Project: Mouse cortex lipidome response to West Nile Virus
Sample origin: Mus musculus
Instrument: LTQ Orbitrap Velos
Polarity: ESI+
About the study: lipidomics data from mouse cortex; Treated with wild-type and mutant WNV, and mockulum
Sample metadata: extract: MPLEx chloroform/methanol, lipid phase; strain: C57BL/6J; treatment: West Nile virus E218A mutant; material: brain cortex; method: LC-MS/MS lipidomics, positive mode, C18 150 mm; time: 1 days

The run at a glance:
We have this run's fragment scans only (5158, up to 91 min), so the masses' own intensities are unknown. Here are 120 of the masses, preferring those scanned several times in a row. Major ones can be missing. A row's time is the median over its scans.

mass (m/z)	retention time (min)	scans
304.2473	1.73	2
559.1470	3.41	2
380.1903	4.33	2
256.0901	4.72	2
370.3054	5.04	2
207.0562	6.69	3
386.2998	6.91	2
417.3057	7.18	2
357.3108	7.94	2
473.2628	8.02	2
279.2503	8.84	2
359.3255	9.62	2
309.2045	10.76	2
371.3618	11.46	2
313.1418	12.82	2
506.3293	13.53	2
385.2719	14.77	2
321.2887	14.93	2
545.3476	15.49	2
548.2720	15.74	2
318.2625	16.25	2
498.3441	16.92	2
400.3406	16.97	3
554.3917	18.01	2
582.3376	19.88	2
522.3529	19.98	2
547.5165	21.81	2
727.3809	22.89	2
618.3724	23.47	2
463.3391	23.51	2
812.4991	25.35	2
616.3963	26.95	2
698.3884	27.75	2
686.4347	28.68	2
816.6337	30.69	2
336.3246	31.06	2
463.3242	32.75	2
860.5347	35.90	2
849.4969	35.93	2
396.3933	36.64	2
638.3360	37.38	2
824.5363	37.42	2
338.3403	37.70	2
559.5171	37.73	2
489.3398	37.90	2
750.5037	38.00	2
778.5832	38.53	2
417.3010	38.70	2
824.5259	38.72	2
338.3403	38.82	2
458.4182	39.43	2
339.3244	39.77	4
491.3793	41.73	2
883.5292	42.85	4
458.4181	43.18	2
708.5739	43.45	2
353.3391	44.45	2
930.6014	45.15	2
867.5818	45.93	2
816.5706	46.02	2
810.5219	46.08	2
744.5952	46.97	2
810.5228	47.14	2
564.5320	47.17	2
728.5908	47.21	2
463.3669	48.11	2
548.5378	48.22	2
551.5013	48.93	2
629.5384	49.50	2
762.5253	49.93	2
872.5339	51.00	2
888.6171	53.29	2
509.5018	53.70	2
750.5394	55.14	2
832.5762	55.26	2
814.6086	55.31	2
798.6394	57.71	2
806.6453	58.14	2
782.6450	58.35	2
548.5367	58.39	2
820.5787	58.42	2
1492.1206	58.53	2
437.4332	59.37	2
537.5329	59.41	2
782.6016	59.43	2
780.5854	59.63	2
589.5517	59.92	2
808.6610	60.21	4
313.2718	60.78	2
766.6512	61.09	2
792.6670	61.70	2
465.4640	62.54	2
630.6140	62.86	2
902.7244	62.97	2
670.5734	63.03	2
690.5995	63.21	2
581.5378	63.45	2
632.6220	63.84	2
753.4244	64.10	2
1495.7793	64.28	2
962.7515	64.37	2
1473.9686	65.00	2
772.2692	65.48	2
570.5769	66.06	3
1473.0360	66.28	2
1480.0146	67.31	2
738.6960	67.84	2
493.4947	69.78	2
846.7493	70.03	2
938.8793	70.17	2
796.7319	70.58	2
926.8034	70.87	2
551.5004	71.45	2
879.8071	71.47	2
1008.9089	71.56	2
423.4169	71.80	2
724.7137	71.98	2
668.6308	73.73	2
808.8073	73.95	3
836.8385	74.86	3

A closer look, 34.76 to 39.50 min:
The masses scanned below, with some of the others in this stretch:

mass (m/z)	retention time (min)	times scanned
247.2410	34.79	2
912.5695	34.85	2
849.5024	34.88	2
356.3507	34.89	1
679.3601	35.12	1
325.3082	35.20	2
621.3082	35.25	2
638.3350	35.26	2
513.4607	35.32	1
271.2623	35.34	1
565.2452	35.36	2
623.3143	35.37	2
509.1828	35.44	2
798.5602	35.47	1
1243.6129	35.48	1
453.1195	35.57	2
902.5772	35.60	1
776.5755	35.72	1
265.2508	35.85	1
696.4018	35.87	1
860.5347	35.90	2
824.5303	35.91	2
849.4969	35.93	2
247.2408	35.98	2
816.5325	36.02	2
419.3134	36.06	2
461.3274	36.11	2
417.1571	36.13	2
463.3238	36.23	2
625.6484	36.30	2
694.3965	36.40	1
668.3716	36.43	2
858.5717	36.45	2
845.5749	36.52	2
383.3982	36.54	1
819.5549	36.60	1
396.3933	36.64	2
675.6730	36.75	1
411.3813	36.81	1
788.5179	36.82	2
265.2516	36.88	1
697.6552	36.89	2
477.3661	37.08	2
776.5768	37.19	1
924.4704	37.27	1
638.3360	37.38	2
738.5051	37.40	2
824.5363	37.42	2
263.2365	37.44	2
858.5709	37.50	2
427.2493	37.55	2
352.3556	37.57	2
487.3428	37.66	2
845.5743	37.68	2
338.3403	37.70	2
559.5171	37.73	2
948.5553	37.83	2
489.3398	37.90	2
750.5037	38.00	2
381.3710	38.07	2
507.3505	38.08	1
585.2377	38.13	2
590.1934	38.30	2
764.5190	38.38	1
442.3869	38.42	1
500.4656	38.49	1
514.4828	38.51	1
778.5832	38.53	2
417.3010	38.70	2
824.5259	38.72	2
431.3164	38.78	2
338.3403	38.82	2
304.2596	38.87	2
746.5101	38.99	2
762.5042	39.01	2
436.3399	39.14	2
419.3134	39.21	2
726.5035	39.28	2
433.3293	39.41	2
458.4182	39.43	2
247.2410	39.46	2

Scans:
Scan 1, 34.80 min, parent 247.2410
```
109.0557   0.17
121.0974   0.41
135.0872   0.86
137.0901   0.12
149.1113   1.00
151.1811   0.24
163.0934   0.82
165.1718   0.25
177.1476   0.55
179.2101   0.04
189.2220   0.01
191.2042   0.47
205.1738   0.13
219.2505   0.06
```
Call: Composition C18H31+; not identified further. A better scan would help confirm this. Much of the strong signal is not assigned to this ion.

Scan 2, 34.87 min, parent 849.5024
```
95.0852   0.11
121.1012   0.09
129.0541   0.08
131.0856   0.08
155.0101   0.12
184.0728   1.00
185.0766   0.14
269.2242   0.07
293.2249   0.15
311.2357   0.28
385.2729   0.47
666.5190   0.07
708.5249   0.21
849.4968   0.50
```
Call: Small ions: 131.0856 C10H11+, 121.1012 C9H13+, 95.0852 C7H11+. No formula scored well. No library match.

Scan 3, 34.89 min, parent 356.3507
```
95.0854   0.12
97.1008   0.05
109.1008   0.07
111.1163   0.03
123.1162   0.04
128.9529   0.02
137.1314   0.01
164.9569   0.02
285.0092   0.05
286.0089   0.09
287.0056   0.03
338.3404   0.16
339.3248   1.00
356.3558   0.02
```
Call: Arachidoyl Ethanolamide, CCCCCCCCCCCCCCCCCCCC(=O)NCCO or a close isomer (C22H45NO2, [M+H]+). (p = 0.93).
Structure candidates for C22H45NO2 [M+H]+, most likely first:
- 0.49 Arachidoyl Ethanolamide, CCCCCCCCCCCCCCCCCCCC(=O)NCCO
- 0.08 N-(3-hydroxypropyl)nonadecanamide, CCCCCCCCCCCCCCCCCCC(=O)NCCCO
- 0.04 N-(2-hydroxyethyl)-3,7,11,15-tetramethylhexadecanamide, CC(C)CCCC(C)CCCC(C)CCCC(C)CC(=O)NCCO
- 0.39 not listed
Peaks:
- 356.3558 precursor
- 339.3248 C22H43O2+ (NH3 lost)
- 338.3404 C22H44NO+ (H2O lost)
- 109.1008 C8H13+
- 97.1008 C7H13+
- 95.0854 C7H11+

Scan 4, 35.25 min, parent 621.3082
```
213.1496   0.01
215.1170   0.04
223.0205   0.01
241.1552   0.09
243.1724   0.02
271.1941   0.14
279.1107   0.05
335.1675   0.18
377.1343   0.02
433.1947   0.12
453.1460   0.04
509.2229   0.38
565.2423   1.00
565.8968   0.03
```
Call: Composition C33H51O7P2+; not identified further. A better scan would help confirm this.

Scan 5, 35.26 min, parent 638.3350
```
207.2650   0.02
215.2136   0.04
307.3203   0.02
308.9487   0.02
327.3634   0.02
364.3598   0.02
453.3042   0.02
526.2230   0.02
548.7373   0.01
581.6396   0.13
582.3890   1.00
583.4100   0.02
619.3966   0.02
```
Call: Ion formula probably C33H54NO7P2+. Another ion of the same compound would help confirm this. Much of the strong signal is not assigned to this ion.

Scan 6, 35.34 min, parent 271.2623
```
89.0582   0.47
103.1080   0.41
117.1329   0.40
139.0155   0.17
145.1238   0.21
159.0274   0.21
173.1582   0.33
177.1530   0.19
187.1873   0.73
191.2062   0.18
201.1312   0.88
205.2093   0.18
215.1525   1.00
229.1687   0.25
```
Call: Ion formula probably C17H35O2+. Much of the strong signal is not assigned to this ion.

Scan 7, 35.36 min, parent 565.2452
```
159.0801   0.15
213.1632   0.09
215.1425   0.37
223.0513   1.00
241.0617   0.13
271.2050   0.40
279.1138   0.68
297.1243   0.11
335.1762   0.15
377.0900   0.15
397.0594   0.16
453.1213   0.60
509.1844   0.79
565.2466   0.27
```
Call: Ion formula probably C29H43O7P2+. (p = 0.58).
Peaks:
- 565.2466 precursor
- 509.1844 C25H35O7P2+ (C4H8 lost)
- 453.1213 C21H27O7P2+
- 397.0594 C17H19O7P2+
- 377.0900 C15H23O7P2+
- 335.1762 C19H28O3P+
- 297.1243 C15H22O4P+
- 279.1138 C15H20O3P+
- 271.2050 C19H27O+
- 241.0617 C11H14O4P+
- 223.0513 C11H12O3P+
- 215.1425 C15H19O+
- 213.1632 C16H21+
- 159.0801 C11H11O+

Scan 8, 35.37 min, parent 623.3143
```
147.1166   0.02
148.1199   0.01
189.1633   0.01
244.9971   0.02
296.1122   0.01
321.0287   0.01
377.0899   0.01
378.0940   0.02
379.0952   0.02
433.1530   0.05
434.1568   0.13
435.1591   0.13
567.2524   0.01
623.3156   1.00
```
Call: Ion formula probably C33H51O7P2+. What was isolated is the M+2 isotope of that ion.

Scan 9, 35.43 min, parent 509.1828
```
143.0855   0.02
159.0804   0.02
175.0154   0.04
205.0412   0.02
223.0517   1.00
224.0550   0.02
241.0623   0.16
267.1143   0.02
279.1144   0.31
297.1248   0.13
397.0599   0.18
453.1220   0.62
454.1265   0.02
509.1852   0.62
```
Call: Reads as metal adduct ion. (p = 0.66)

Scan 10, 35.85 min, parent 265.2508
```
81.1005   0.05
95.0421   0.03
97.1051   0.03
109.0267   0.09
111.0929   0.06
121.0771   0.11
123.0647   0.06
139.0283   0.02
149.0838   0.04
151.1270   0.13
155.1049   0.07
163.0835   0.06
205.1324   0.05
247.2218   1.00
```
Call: Composition C18H33O+; not identified further. A better scan would help confirm this. Much of the strong signal is not assigned to this ion.

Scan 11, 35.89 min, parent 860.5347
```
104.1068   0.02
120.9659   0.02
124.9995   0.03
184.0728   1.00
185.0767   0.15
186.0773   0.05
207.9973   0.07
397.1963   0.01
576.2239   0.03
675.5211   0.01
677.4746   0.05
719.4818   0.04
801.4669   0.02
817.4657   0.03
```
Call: Ion formula probably C48H79NO10P+. Another ion of the same compound would help confirm this. (p = 0.74).
Peaks:
- 184.0728 C5H15NO4P+

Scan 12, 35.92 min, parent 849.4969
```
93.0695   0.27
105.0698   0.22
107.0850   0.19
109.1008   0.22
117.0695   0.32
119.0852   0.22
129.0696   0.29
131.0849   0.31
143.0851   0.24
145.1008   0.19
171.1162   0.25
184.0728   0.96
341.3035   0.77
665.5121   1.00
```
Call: Small ions: 171.1162 C13H15+, 145.1008 C11H13+, 143.0851 C11H11+, 131.0849 C10H11+, 129.0696 C10H9+, 119.0852 C9H11+, 117.0695 C9H9+, 109.1008 C8H13+, 107.0850 C8H11+, 105.0698 C8H9+, 93.0695 C7H9+. No formula scored well. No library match.

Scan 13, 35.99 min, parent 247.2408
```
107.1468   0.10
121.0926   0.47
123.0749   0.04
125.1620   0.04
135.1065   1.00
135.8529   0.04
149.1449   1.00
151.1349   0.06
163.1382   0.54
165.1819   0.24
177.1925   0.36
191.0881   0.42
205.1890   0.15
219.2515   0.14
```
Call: Composition C18H31+; not identified further. A better scan would help confirm this. Much of the strong signal is not assigned to this ion.

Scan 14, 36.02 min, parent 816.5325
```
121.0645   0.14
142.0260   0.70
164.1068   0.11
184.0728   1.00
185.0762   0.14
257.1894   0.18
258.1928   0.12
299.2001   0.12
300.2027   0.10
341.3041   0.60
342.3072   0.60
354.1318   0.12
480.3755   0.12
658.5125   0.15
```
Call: Small ions: 164.1068 C10H14NO+. No formula scored well. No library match.

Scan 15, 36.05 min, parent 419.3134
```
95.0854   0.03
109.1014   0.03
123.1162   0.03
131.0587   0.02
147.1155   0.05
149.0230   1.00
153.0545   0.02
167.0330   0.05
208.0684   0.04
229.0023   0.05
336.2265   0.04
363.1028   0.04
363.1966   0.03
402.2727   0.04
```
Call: Likely formula C26H42O4 ([M+H]+, ion C26H43O4+). (p = 0.78).
Structure candidates for C26H42O4 [M+H]+, most likely first:
- 0.13 Diisononyl phthalate, CC(C)CCCCCCOC(=O)c1ccccc1C(=O)OCCCCCCC(C)C
- 0.07 Octyl decyl phthalate, CCCCCCCCCCOC(=O)c1ccccc1C(=O)OCCCCCCCC
- 0.06 Dinonyl phthalate, CCCCCCCCCOC(=O)c1ccccc1C(=O)OCCCCCCCCC
- 0.04 bis(2-ethylheptyl) benzene-1,2-dicarboxylate, CCCCCC(CC)COC(=O)c1ccccc1C(=O)OCC(CC)CCCCC
- 0.03 1-O-heptyl 2-O-(9-methyldecyl) benzene-1,2-dicarboxylate, CCCCCCCOC(=O)c1ccccc1C(=O)OCCCCCCCCC(C)C
- 0.67 not listed
Peaks:
- 167.0330 C8H7O4+
- 149.0230 C8H5O3+

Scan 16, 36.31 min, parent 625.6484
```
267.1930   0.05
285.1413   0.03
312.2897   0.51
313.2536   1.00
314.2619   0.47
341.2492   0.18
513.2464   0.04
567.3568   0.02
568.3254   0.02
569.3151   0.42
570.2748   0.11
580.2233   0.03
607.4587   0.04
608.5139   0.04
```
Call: Ion formula probably C40H83N2O2+. What was isolated is the M+2 isotope of that ion.

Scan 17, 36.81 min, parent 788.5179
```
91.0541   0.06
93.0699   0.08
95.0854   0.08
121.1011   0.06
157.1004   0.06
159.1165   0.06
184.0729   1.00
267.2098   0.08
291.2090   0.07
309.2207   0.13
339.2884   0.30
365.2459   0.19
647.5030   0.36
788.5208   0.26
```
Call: Composition C45H75NO8P+; not identified further. (p = 0.98). Likely class: Glycerophospholipids.
Peaks:
- 788.5208 precursor
- 647.5030 C43H67O4+
- 339.2884 C21H39O3+
- 309.2207 C22H29O+
- 267.2098 C20H27+
- 184.0729 C5H15NO4P+
- 159.1165 C12H15+
- 157.1004 C12H13+
- 121.1011 C9H13+
- 95.0854 C7H11+
- 93.0699 C7H9+
- 91.0541 C7H7+

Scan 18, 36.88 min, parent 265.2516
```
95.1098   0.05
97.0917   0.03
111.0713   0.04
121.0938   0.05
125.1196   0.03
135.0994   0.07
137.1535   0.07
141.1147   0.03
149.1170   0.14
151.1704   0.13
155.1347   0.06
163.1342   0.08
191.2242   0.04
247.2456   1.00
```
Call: Composition C18H33O+; not identified further. A better scan would help confirm this. Much of the strong signal is not assigned to this ion.

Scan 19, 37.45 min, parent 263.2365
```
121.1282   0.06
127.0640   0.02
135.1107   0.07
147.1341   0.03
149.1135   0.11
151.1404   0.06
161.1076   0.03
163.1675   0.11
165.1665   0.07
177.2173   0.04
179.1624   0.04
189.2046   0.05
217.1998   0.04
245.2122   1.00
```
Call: Composition C18H31O+; not identified further. A better scan would help confirm this. Much of the strong signal is not assigned to this ion.

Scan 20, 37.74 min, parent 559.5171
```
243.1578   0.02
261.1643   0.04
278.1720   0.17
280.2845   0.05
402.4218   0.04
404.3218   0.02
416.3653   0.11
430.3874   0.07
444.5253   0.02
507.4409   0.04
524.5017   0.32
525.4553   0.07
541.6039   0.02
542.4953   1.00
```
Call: Ion formula probably C36H67N2O2+. A better scan would help confirm this.

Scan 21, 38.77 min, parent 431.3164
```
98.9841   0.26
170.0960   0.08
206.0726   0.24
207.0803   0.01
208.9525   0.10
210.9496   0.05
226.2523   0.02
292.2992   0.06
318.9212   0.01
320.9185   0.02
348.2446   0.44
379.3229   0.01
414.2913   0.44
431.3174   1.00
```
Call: Losses from the precursor: NH3 to 414.2913. Small ions: 170.0960 C12H12N+. No formula scored well. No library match.

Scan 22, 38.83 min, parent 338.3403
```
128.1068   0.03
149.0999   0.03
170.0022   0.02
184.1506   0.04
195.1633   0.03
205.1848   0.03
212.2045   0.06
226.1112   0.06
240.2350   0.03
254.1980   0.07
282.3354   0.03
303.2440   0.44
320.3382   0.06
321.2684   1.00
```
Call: Composition C22H44NO+; not identified further. A better scan would help confirm this. Much of the strong signal is not assigned to this ion.

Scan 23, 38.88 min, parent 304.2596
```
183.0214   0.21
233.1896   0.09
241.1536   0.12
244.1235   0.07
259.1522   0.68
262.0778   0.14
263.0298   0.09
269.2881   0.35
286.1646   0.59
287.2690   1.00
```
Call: Composition C18H35NNaO+; not identified further. Another ion of the same compound would help confirm this.

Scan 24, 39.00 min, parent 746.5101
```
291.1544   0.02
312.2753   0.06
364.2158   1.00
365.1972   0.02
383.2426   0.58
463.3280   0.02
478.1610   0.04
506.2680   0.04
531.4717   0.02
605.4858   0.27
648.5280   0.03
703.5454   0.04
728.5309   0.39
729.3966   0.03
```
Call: Tentatively the lipid PE 38:6 (C43H74NO8P, [M+H-H2O]+). A better scan would help confirm this. (p = 0.66).
Peaks:
- 364.2158 C21H33O3P+•

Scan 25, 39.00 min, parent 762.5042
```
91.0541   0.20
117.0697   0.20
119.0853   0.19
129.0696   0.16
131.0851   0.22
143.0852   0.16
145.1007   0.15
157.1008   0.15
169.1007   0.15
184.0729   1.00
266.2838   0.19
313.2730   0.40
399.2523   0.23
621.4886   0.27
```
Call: Composition C43H73NO8P+; not identified further. (p = 0.96). Likely class: Glycerophospholipids.
Peaks:
- 621.4886 C41H65O4+
- 399.2523 C25H35O4+
- 313.2730 C19H37O3+
- 266.2838 C18H36N+
- 184.0729 C5H15NO4P+
- 169.1007 C13H13+
- 157.1008 C12H13+
- 145.1007 C11H13+
- 143.0852 C11H11+
- 131.0851 C10H11+
- 129.0696 C10H9+
- 119.0853 C9H11+
- 117.0697 C9H9+
- 91.0541 C7H7+

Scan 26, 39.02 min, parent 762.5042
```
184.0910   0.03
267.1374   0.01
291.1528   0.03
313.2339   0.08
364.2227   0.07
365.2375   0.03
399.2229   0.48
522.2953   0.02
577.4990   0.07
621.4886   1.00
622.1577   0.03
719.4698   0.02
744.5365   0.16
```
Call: [M+H]+ of PE 38:7, C43H72NO8P (rule-based lipid annotation).
Peaks:
- 621.4886 C41H65O4+
- 577.4990 C40H65O2+
- 364.2227 C17H35NO5P+

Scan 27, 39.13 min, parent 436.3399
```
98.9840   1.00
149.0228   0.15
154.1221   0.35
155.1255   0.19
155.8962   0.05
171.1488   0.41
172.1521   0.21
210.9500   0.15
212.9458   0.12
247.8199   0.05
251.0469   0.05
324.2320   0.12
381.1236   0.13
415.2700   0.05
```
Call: Ion formula probably C26H46NO4+. A better scan would help confirm this. Much of the strong signal is not assigned to this ion.

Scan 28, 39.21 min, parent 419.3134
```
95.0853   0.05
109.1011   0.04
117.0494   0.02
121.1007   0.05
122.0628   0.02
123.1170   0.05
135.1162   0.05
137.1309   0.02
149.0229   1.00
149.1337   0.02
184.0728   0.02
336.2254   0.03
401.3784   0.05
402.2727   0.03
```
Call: Likely formula C26H42O4 ([M+H]+, ion C26H43O4+). (p = 0.86). Likely class: Benzene and substituted derivatives.
Peaks:
- 149.0229 C8H5O3+
- 135.1162 C10H15+
- 123.1170 C9H15+
- 121.1007 C9H13+
- 109.1011 C8H13+
- 95.0853 C7H11+

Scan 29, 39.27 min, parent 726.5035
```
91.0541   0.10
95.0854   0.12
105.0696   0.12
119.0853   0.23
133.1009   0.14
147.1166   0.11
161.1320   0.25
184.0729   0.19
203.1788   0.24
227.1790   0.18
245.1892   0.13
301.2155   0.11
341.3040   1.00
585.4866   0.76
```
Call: Composition C40H73NO8P+; not identified further. (p = 1.00). Likely class: Glycerophospholipids.
Peaks:
- 585.4866 C38H65O4+
- 341.3040 C21H41O3+
- 301.2155 C20H29O2+
- 245.1892 C17H25O+
- 227.1790 C17H23+
- 203.1788 C15H23+
- 184.0729 C5H15NO4P+
- 161.1320 C12H17+
- 147.1166 C11H15+
- 133.1009 C10H13+
- 119.0853 C9H11+
- 105.0696 C8H9+
- 95.0854 C7H11+
- 91.0541 C7H7+

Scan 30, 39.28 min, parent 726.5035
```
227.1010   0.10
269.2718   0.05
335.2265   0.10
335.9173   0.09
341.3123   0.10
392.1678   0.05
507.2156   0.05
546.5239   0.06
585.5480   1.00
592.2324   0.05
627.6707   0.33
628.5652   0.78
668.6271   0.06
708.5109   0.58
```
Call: Composition C40H73NO8P+; not identified further. A better scan would help confirm this. Much of the strong signal is not assigned to this ion.

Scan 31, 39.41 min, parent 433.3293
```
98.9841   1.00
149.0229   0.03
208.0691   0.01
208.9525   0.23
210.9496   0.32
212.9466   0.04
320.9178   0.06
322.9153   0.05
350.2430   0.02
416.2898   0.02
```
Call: Ion formula probably C27H45O4+. Another ion of the same compound would help confirm this. Much of the strong signal is not assigned to this ion.

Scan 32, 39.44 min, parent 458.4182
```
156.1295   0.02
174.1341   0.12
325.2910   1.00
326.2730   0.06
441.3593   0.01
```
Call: Composition C27H56NO4+; not identified further. A better scan would help confirm this. Much of the strong signal is not assigned to this ion.

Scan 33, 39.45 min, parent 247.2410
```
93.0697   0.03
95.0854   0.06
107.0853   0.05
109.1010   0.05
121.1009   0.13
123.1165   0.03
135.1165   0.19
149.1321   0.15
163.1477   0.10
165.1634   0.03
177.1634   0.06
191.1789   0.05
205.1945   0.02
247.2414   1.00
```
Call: Composition C18H31+; not identified further. (p = 1.00).
Peaks:
- 247.2414 precursor
- 205.1945 C15H25+ (C3H6 lost)
- 191.1789 C14H23+ (C4H8 lost)
- 177.1634 C13H21+ (C5H10 lost)
- 165.1634 C12H21+ (C6H10 lost)
- 163.1477 C12H19+ (C6H12 lost)
- 149.1321 C11H17+ (C7H14 lost)
- 135.1165 C10H15+
- 123.1165 C9H15+
- 121.1009 C9H13+
- 109.1010 C8H13+
- 107.0853 C8H11+
- 95.0854 C7H11+
- 93.0697 C7H9+

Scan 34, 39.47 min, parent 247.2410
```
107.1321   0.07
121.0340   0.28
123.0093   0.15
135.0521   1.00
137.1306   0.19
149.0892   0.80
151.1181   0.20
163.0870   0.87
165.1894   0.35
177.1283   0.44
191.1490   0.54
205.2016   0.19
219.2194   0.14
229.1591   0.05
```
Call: Composition C18H31+; not identified further. A better scan would help confirm this. Much of the strong signal is not assigned to this ion.

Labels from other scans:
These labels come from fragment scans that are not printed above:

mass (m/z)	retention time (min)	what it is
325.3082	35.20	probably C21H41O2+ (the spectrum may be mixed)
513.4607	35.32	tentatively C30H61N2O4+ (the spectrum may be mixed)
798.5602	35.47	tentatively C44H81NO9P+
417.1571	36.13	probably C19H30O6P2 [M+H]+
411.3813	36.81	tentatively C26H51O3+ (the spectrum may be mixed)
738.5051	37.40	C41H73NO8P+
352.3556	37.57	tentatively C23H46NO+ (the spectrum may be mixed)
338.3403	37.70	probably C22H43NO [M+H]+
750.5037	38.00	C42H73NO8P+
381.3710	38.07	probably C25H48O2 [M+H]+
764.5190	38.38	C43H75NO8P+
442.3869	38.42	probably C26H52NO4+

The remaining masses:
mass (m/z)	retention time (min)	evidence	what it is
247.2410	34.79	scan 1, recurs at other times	probably C18H31+ (the spectrum may be mixed) (perhaps background, or a peak's tail)
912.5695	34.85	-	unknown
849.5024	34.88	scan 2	unknown
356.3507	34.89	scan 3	Arachidoyl Ethanolamide or an isomer, C22H45NO2 [M+H]+
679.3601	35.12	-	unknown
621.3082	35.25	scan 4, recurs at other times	probably C33H51O7P2+ (perhaps background, or a peak's tail)
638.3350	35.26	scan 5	tentatively C33H54NO7P2+ (the spectrum may be mixed)
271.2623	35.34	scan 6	tentatively C17H35O2+ (the spectrum may be mixed)
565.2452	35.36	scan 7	tentatively C29H43O7P2+
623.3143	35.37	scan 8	perhaps an isotope peak of C33H51O7P2+
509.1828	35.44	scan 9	probably a metal adduct ion
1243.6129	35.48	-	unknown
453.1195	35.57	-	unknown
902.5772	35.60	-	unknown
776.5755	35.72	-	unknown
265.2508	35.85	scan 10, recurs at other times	probably C18H33O+ (the spectrum may be mixed) (perhaps background, or a peak's tail)
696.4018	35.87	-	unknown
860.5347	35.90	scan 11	tentatively C48H79NO10P+
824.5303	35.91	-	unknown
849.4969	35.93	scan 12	unknown
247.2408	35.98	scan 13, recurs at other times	probably C18H31+ (the spectrum may be mixed) (perhaps background, or a peak's tail)
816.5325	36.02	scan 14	unknown
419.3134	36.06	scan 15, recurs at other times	probably C26H42O4 [M+H]+ (perhaps background, or a peak's tail)
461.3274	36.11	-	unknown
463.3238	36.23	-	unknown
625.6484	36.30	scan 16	perhaps an isotope peak of C40H83N2O2+
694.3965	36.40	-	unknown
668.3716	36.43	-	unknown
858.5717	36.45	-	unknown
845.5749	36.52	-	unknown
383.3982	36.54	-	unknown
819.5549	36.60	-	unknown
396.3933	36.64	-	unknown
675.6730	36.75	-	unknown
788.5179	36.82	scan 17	C45H75NO8P+
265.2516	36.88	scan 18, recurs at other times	probably C18H33O+ (the spectrum may be mixed) (perhaps background, or a peak's tail)
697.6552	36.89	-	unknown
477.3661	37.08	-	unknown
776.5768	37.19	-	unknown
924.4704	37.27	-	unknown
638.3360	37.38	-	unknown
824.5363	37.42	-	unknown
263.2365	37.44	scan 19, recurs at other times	probably C18H31O+ (the spectrum may be mixed) (perhaps background, or a peak's tail)
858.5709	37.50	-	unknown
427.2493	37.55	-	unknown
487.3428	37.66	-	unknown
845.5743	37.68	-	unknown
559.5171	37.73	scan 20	tentatively C36H67N2O2+
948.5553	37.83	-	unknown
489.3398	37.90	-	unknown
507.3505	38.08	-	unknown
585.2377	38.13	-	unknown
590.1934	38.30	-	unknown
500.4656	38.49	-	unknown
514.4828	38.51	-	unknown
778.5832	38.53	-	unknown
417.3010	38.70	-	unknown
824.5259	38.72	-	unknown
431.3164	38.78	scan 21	unknown
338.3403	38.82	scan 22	probably C22H44NO+ (the spectrum may be mixed)
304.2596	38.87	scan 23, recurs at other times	probably C18H35NNaO+ (perhaps background, or a peak's tail)
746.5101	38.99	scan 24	tentatively PE 38:6, C43H74NO8P [M+H-H2O]+
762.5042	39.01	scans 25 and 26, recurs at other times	PE 38:7, C43H72NO8P [M+H]+ (perhaps background, or a peak's tail)
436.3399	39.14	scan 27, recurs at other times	tentatively C26H46NO4+ (the spectrum may be mixed) (perhaps background, or a peak's tail)
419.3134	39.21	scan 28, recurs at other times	probably C26H42O4 [M+H]+ (perhaps background, or a peak's tail)
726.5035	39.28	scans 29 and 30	C40H73NO8P+
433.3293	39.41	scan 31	tentatively C27H45O4+ (the spectrum may be mixed)
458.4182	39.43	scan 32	probably C27H56NO4+ (the spectrum may be mixed)
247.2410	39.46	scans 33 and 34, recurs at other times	C18H31+ (perhaps background, or a peak's tail)